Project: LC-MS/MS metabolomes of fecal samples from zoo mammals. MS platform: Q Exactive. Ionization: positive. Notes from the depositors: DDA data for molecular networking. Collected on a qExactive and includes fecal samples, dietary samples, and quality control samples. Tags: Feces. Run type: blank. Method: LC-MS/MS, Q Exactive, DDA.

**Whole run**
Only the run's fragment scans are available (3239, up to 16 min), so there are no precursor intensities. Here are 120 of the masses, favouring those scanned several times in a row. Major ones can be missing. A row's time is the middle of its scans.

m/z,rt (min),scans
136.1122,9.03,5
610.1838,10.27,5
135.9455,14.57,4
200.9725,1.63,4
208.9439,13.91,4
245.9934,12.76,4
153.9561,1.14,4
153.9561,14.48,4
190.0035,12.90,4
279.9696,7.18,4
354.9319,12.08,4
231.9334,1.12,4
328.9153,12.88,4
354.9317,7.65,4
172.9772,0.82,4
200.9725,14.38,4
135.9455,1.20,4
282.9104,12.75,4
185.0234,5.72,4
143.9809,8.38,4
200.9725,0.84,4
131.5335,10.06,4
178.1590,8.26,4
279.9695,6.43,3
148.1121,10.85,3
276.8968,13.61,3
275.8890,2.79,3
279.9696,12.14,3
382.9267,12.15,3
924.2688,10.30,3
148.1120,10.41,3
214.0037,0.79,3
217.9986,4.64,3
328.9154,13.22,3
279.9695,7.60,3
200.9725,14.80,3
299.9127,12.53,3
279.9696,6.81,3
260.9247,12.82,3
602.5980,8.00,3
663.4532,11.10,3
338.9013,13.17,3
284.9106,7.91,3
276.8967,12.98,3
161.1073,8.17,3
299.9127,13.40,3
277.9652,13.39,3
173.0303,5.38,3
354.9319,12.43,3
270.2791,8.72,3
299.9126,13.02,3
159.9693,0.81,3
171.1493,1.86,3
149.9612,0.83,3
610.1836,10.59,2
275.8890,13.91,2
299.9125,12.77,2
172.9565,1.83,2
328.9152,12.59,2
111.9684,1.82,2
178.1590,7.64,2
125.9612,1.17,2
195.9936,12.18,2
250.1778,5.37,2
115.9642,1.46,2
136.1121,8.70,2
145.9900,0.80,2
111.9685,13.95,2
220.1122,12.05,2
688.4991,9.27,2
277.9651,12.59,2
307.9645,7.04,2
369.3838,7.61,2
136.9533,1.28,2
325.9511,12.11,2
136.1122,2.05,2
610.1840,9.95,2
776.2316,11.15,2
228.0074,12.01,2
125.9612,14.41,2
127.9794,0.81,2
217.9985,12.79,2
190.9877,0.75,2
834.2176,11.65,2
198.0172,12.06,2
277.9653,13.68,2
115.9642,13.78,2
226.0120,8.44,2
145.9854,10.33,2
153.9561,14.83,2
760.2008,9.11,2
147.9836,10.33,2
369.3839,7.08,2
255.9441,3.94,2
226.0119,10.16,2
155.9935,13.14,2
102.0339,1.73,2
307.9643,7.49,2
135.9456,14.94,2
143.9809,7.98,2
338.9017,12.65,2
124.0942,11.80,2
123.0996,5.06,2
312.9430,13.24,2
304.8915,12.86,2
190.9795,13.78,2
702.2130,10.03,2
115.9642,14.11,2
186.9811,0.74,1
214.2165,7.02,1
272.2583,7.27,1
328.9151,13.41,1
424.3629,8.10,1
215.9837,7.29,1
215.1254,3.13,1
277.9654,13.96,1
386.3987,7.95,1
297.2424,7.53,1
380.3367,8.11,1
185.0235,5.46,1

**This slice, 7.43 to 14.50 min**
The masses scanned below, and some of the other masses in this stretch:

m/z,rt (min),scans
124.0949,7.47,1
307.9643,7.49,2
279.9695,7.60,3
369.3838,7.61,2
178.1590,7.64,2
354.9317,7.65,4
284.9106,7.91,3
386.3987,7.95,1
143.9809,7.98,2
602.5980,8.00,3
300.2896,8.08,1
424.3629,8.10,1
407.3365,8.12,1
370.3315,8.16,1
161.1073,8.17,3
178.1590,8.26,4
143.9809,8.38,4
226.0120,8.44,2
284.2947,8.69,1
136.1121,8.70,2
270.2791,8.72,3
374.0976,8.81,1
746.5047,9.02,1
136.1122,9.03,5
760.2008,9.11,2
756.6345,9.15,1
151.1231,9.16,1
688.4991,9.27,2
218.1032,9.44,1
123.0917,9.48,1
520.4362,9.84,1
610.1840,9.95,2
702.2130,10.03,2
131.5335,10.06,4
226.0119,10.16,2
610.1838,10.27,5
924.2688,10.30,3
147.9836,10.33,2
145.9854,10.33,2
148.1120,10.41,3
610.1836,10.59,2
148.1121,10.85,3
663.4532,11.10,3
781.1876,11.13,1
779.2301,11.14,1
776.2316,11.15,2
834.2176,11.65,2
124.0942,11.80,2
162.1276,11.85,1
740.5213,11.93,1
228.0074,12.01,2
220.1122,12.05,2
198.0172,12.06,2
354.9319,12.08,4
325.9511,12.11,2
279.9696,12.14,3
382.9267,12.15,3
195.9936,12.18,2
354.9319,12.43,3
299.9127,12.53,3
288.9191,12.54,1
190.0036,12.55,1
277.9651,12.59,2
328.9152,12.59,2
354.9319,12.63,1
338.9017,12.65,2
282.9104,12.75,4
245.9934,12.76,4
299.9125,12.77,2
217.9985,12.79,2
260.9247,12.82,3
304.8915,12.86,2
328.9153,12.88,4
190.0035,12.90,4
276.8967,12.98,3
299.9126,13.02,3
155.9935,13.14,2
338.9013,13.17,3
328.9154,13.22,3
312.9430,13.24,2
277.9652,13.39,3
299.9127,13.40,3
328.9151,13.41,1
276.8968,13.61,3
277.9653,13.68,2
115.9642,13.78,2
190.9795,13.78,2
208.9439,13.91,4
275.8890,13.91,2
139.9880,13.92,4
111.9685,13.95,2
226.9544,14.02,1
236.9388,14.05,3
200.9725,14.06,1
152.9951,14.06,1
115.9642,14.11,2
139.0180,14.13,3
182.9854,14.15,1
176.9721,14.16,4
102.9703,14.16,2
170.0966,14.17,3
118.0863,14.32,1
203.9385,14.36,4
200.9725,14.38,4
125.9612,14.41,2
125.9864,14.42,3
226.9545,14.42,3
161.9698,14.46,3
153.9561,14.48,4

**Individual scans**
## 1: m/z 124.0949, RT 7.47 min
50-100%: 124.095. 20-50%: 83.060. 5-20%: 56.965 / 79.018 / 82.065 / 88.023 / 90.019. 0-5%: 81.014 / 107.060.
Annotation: Formula: undetermined. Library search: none.

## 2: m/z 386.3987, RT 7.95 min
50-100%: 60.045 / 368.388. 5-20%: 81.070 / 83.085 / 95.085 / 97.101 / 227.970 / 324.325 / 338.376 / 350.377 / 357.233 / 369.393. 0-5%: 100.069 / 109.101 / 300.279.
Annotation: C24H52NO2+; most likely C24H51NO2 as [M+H]+. No structure assigned. (p = 0.98).
Peak assignments:
- 368.388: C24H50NO+ loss of H2O
- 350.377: C24H48N+ loss of 2 H2O
- 324.325: C21H42NO+
- 109.101: C8H13+
- 97.101: C7H13+
- 95.085: C7H11+
- 83.085: C6H11+
- 81.070: C6H9+
- 60.045: C2H6NO+

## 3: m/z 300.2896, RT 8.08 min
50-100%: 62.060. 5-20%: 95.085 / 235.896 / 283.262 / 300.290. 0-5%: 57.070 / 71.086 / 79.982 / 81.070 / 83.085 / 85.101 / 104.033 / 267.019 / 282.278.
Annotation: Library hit: Palmitoylethanolamide; C18H37NO2; [M+H]+; CCCCCCCCCCCCCCCC(=O)NCCO. Shorthand NAE 16:0. Chain isomers are possible. (Carboximidic acids and derivatives).
Peak assignments:
- 300.290: C18H38NO2+ (precursor)
- 282.278: C18H36NO+ loss of H2O
- 95.085: C7H11+
- 85.101: C6H13+
- 83.085: C6H11+
- 81.070: C6H9+
- 71.086: C5H11+
- 62.060: C2H8NO+
- 57.070: C4H9+

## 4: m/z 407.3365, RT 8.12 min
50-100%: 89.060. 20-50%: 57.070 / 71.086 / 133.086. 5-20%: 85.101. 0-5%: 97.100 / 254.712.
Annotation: C22H46O6, [M+H]+: Laureth-5 or an isomer (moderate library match). CCCCCCCCCCCCOCCOCCOCCOCCOCCO Branching and double-bond position are not determined by this spectrum. Compound class: Organooxygen compounds.
Peak assignments:
- 97.100: C7H13+
- 85.101: C6H13+
- 71.086: C5H11+
- 57.070: C4H9+

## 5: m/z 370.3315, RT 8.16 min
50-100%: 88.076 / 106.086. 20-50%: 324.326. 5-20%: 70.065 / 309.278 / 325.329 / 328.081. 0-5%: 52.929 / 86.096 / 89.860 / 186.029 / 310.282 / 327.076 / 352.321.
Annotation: Level 3: C22H43NO3 | [M+H]+ | FA 18:1 amide of diethanolamine or isomer. Compound class: N-acyl amide.
Peak assignments:
- 352.321: C22H42NO2+ loss of H2O
- 309.278: C20H37O2+ loss of C2H7NO
- 106.086: C4H12NO2+
- 88.076: C4H10NO+
- 70.065: C4H8N+

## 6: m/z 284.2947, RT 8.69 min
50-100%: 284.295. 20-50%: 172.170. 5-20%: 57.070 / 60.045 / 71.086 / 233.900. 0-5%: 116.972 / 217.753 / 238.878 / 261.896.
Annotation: C18H38NO+; most likely C18H37NO as [M+H]+. No structure assigned. (p = 0.93). Likely class: Carboxylic acids and derivatives.
Peak assignments:
- 284.295: C18H38NO+ (precursor)
- 172.170: C10H22NO+
- 71.086: C5H11+
- 60.045: C2H6NO+
- 57.070: C4H9+

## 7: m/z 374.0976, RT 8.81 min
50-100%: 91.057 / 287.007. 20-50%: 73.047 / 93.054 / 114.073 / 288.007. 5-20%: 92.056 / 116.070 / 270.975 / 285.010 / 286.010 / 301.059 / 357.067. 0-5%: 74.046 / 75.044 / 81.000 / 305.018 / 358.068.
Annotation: Formula: undetermined. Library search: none.

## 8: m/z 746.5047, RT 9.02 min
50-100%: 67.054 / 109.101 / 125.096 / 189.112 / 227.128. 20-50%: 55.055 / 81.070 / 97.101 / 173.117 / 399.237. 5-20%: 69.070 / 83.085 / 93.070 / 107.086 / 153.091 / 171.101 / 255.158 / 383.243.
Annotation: C39H72NO12+; most likely C39H68O12 as [M+NH4]+. No structure assigned. (p = 0.92).
Peak assignments:
- 399.237: C21H35O7+
- 383.243: C21H35O6+
- 227.128: C12H19O4+
- 189.112: C9H17O4+
- 173.117: C9H17O3+
- 171.101: C9H15O3+
- 153.091: C9H13O2+
- 125.096: C8H13O+
- 109.101: C8H13+
- 107.086: C8H11+
- 97.101: C7H13+
- 93.070: C7H9+
- 83.085: C6H11+
- 81.070: C6H9+
- 69.070: C5H9+
- 67.054: C5H7+
- 55.055: C4H7+

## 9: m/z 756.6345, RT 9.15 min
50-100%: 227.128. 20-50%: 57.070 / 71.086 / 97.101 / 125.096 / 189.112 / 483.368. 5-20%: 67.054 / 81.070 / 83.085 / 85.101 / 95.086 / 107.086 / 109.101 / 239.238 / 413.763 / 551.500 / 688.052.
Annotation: C44H86NO8+; most likely C44H82O8 as [M+NH4]+. No structure assigned. (p = 0.97). Likely class: Glycerolipids.
Peak assignments:
- 483.368: C28H51O6+
- 239.238: C16H31O+
- 227.128: C12H19O4+
- 189.112: C9H17O4+
- 125.096: C8H13O+
- 109.101: C8H13+
- 107.086: C8H11+
- 97.101: C7H13+
- 95.086: C7H11+
- 85.101: C6H13+
- 83.085: C6H11+
- 81.070: C6H9+
- 71.086: C5H11+
- 67.054: C5H7+
- 57.070: C4H9+
Chance of each structure for C44H82O8 [M+NH4]+:
- CCCCCCCCCCCCCCCC(=O)OCC(COC(=O)CCCCCCCCCCCCCCC)OC(=O)CC(C)CCC(C)C(=O)O: 5%
- not listed: 95%

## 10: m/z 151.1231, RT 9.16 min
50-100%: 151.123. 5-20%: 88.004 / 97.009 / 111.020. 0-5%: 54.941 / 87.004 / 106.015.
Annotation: Ion formula probably C9H15N2+. A better scan would help confirm this.

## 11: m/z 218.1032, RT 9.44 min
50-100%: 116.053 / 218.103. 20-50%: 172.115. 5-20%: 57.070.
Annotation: C10H20NS2+; most likely C10H19NS2 as [M+H]+. No structure assigned. A better scan would help confirm this. (p = 0.71).
Peak assignments:
- 218.103: C10H20NS2+ (precursor)
- 172.115: C9H18NS+ loss of CH2S
- 116.053: C5H10NS+
- 57.070: C4H9+

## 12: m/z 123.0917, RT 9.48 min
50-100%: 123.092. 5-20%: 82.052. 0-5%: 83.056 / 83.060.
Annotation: The ion is C7H11N2+. (p = 0.95).
Peak assignments:
- 123.092: C7H11N2+ (precursor)
- 83.060: C4H7N2+ loss of C3H4
Chance of each structure for C7H11N2 [M]+:
- 1-methyl-3-prop-2-enylimidazol-1-ium, C=CCn1cc[n+](C)c1: 16%
- not listed: 84%

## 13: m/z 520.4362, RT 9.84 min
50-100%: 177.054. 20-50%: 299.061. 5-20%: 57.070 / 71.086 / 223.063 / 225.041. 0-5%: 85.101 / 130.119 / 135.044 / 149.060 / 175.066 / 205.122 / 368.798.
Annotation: C32H58NO4+; most likely C32H54O4 as [M+NH4]+. No structure assigned. (p = 0.93).
Peak assignments:
- 177.054: C10H9O3+
- 149.060: C9H9O2+
- 71.086: C5H11+
- 57.070: C4H9+

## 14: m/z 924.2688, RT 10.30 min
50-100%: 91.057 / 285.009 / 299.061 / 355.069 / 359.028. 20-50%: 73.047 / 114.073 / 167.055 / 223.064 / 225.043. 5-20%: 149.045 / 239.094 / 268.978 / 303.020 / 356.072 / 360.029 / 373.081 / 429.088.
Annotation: Likely siloxane background ion. (p = 0.95)

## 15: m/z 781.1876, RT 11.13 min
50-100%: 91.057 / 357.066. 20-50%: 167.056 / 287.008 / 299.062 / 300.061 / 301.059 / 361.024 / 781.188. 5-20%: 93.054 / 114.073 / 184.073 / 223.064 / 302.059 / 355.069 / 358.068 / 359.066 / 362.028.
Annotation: Formula: undetermined. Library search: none.

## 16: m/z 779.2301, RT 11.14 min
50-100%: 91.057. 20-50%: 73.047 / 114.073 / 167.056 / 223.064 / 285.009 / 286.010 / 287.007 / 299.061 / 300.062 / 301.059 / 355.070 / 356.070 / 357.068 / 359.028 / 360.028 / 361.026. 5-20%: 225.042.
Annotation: Formula: undetermined. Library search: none.

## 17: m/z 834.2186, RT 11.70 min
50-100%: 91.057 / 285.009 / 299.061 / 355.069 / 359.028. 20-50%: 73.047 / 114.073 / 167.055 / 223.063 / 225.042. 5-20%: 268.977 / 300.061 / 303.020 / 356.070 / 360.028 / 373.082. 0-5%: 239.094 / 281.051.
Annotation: Likely siloxane background ion. (p = 0.95)

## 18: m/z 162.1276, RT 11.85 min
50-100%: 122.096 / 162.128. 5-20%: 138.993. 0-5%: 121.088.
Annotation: The ion is C11H16N+. (p = 0.98).
Peak assignments:
- 162.128: C11H16N+ (precursor)
- 122.096: C8H12N+ loss of C3H4

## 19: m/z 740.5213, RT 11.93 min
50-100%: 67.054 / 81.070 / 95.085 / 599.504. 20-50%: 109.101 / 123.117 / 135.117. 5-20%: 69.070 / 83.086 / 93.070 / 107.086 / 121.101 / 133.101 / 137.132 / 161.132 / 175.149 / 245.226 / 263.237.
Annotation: Level 3: PE 36:4 | C41H74NO8P | [M+H]+.
Peak assignments:
- 599.504: C39H67O4+
- 263.237: C18H31O+
- 245.226: C18H29+
- 175.149: C13H19+
- 161.132: C12H17+
- 137.132: C10H17+
- 135.117: C10H15+
- 133.101: C10H13+
- 123.117: C9H15+
- 121.101: C9H13+
- 109.101: C8H13+
- 107.086: C8H11+
- 95.085: C7H11+
- 93.070: C7H9+
- 83.086: C6H11+
- 81.070: C6H9+
- 69.070: C5H9+
- 67.054: C5H7+

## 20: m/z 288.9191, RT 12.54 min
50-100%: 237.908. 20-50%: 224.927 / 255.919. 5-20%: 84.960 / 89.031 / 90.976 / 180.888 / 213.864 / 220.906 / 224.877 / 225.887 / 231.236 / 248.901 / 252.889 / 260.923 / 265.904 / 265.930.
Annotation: Likely inorganic or metal-containing ion. (p = 0.80)

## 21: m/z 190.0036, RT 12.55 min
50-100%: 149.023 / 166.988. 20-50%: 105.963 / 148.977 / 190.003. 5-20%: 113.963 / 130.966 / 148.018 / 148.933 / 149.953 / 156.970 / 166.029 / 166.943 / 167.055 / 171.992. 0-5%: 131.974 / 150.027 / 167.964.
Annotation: Likely inorganic or metal-containing ion. (p = 0.80)

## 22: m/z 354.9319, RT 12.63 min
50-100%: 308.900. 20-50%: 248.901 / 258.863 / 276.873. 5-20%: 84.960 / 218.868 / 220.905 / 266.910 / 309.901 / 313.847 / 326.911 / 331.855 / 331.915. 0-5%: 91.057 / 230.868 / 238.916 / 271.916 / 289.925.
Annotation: Likely inorganic or metal-containing ion. A better scan would help confirm this. (p = 0.78)

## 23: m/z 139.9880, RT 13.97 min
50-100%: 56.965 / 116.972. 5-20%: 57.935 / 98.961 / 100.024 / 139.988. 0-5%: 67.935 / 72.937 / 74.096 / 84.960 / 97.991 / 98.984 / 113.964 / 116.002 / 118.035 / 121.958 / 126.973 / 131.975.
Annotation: Likely inorganic or metal-containing ion. (p = 0.80)

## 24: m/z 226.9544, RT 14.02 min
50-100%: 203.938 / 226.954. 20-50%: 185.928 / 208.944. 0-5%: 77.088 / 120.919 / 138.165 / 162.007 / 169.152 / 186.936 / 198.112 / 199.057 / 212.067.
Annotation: Likely salt cluster ion. (p = 0.80)

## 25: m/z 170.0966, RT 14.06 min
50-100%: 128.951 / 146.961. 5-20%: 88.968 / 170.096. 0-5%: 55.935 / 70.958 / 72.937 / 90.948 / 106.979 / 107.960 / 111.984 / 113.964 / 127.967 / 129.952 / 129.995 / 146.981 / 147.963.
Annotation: Ion formula probably C12H12N+. Much of the strong signal is not assigned to this ion.

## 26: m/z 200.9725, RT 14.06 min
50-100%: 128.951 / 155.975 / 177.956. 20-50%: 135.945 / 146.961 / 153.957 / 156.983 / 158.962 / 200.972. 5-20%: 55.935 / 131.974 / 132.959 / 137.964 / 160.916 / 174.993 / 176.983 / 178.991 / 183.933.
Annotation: Likely inorganic or metal-containing ion. A better scan would help confirm this. (p = 0.78)

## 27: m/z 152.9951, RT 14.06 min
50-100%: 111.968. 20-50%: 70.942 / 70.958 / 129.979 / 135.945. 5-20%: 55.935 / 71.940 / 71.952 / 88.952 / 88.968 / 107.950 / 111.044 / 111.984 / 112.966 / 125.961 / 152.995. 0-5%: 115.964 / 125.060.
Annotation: Likely inorganic or metal-containing ion. (p = 0.80)

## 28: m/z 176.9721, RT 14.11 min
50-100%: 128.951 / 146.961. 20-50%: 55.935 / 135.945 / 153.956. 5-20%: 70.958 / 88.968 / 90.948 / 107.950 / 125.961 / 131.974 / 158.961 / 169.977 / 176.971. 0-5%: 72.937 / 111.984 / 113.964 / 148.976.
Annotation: Likely inorganic or metal-containing ion. (p = 0.80)

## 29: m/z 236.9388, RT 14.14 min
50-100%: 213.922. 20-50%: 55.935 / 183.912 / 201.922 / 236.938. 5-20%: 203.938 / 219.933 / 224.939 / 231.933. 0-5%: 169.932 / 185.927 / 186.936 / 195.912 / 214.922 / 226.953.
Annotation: Likely inorganic or metal-containing ion. (p = 0.80)

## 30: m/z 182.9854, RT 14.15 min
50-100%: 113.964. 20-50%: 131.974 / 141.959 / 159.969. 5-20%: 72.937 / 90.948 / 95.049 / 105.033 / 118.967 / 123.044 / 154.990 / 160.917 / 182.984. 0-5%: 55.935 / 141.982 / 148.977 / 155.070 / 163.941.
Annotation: Likely inorganic or metal-containing ion. (p = 0.80)

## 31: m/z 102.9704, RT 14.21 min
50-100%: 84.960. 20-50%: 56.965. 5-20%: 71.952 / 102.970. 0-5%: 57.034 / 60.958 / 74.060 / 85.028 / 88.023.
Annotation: Mass differences fit H2O to 84.960, CH2O2 to 56.965. Formula: undetermined. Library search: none.

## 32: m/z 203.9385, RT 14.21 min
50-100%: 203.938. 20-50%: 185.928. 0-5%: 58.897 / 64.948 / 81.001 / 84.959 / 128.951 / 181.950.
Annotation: Likely inorganic or metal-containing ion. (p = 0.80)

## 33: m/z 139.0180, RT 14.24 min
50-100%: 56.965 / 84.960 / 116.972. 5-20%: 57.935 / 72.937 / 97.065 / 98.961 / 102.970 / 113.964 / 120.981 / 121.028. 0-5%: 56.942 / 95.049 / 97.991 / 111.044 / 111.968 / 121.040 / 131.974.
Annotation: Likely inorganic or metal-containing ion. (p = 0.80)

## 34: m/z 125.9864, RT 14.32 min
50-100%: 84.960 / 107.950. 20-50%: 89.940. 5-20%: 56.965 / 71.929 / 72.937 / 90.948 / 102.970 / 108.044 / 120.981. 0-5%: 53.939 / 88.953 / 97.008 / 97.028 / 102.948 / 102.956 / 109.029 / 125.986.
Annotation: Likely inorganic or metal-containing ion. (p = 0.80)

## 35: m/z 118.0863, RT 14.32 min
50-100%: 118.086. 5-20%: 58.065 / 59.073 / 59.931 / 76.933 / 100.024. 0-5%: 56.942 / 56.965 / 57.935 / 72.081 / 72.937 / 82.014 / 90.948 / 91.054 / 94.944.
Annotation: The ion is C5H12NO2+.

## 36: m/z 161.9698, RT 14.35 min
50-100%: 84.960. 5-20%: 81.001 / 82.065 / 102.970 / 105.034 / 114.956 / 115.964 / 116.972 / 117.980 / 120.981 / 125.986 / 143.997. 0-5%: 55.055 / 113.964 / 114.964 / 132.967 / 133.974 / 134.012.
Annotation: Likely inorganic or metal-containing ion. (p = 0.80)

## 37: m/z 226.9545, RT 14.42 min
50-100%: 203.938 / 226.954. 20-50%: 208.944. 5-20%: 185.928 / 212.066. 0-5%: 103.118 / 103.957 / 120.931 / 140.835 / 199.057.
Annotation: Likely salt cluster ion. (p = 0.80)

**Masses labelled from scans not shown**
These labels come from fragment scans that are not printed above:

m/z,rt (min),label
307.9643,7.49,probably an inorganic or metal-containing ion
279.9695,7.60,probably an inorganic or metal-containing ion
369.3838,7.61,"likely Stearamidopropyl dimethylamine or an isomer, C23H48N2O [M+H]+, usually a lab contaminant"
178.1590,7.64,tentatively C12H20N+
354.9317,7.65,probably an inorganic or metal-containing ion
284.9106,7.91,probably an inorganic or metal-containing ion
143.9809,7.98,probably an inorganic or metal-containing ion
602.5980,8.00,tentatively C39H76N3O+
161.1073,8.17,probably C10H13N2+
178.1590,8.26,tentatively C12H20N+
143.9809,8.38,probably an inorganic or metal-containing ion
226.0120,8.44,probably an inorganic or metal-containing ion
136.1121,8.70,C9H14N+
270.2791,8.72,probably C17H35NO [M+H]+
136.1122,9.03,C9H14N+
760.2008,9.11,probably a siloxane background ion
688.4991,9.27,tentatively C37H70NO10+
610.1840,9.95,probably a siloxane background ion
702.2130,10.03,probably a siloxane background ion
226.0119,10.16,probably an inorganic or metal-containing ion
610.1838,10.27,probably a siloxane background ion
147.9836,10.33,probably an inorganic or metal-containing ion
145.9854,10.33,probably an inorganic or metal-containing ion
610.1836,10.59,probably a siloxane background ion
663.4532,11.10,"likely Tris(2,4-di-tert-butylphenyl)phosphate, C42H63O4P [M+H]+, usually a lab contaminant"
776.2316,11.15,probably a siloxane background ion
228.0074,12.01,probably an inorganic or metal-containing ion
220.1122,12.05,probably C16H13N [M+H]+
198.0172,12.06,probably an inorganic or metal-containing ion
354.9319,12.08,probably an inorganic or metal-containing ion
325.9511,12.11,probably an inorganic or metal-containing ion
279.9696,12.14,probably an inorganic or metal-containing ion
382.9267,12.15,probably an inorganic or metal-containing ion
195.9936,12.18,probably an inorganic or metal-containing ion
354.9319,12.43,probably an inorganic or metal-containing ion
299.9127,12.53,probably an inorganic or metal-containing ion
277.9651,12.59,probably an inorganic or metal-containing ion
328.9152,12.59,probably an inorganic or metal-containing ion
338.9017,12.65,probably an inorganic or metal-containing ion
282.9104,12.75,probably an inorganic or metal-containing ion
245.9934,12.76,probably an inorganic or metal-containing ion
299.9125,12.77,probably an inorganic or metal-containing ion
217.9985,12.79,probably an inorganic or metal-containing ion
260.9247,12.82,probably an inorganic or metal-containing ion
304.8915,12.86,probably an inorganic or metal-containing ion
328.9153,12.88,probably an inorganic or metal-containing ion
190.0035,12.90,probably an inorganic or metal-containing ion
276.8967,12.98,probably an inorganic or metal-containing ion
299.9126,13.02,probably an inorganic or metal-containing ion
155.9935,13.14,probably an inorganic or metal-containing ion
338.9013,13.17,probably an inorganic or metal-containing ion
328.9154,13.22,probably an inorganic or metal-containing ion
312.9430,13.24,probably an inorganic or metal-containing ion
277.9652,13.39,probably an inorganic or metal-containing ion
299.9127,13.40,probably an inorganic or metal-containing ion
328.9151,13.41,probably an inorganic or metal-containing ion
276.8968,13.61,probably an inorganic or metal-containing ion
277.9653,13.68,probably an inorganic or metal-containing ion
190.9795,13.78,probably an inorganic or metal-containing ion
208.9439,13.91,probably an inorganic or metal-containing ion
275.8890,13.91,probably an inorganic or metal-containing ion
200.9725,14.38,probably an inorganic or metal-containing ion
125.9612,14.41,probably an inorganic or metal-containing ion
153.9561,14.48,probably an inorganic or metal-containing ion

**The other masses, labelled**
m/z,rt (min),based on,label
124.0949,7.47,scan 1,not assigned
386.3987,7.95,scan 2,probably C24H51NO2 [M+H]+
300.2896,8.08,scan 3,"putatively Palmitoylethanolamide or an isomer, C18H37NO2 [M+H]+"
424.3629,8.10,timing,"probably [M+NH4]+ of the molecule that gives 407.3365 (tentatively Laureth-5 or an isomer), usually a lab contaminant"
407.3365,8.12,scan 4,"tentatively Laureth-5 or an isomer, C22H46O6 [M+H]+, usually a lab contaminant"
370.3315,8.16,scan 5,"tentatively FA 18:1 amide of diethanolamine or an isomer, C22H43NO3 [M+H]+, usually a lab contaminant"
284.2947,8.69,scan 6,probably C18H37NO [M+H]+
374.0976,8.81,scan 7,not assigned
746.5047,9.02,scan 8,probably C39H68O12 [M+NH4]+
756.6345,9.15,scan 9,probably C44H82O8 [M+NH4]+
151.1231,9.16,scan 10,tentatively C9H15N2+
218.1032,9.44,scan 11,probably C10H19NS2 [M+H]+
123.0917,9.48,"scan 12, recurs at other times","C7H11N2+ (perhaps background, or a peak's tail)"
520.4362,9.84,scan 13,probably C32H54O4 [M+NH4]+
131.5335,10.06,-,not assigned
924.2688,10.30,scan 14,probably a siloxane background ion
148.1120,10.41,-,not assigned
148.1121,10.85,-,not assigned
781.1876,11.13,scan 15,not assigned
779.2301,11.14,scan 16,not assigned
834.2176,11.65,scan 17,probably a siloxane background ion
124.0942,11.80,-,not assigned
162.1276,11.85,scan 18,C11H16N+
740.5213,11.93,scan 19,"PE 36:4, C41H74NO8P [M+H]+"
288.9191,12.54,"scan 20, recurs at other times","probably an inorganic or metal-containing ion (perhaps background, or a peak's tail)"
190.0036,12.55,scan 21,probably an inorganic or metal-containing ion
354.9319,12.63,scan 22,probably an inorganic or metal-containing ion
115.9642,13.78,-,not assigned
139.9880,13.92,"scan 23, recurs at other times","probably an inorganic or metal-containing ion (perhaps background, or a peak's tail)"
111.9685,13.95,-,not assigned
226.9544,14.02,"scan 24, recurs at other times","probably a salt cluster ion (perhaps background, or a peak's tail)"
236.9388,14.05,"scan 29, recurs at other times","probably an inorganic or metal-containing ion (perhaps background, or a peak's tail)"
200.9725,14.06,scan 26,probably an inorganic or metal-containing ion
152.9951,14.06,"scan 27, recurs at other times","probably an inorganic or metal-containing ion (perhaps background, or a peak's tail)"
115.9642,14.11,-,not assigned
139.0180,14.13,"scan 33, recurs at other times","probably an inorganic or metal-containing ion (perhaps background, or a peak's tail)"
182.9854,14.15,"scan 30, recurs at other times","probably an inorganic or metal-containing ion (perhaps background, or a peak's tail)"
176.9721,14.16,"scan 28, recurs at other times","probably an inorganic or metal-containing ion (perhaps background, or a peak's tail)"
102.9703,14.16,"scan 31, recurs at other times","not assigned (perhaps background, or a peak's tail)"
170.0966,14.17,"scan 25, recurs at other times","tentatively C12H12N+ (the spectrum may be mixed) (perhaps background, or a peak's tail)"
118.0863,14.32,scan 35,probably C5H12NO2+
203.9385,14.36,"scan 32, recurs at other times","probably an inorganic or metal-containing ion (perhaps background, or a peak's tail)"
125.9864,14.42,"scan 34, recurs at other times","probably an inorganic or metal-containing ion (perhaps background, or a peak's tail)"
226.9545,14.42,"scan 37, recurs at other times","probably a salt cluster ion (perhaps background, or a peak's tail)"
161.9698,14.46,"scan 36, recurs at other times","probably an inorganic or metal-containing ion (perhaps background, or a peak's tail)"

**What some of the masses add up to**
- At 8.12 min, 2 masses probably come from one molecule, tentatively Laureth-5 or an isomer (C22H46O6), usually a lab contaminant: 407.3365 [M+H]+ and 424.3629 [M+NH4]+.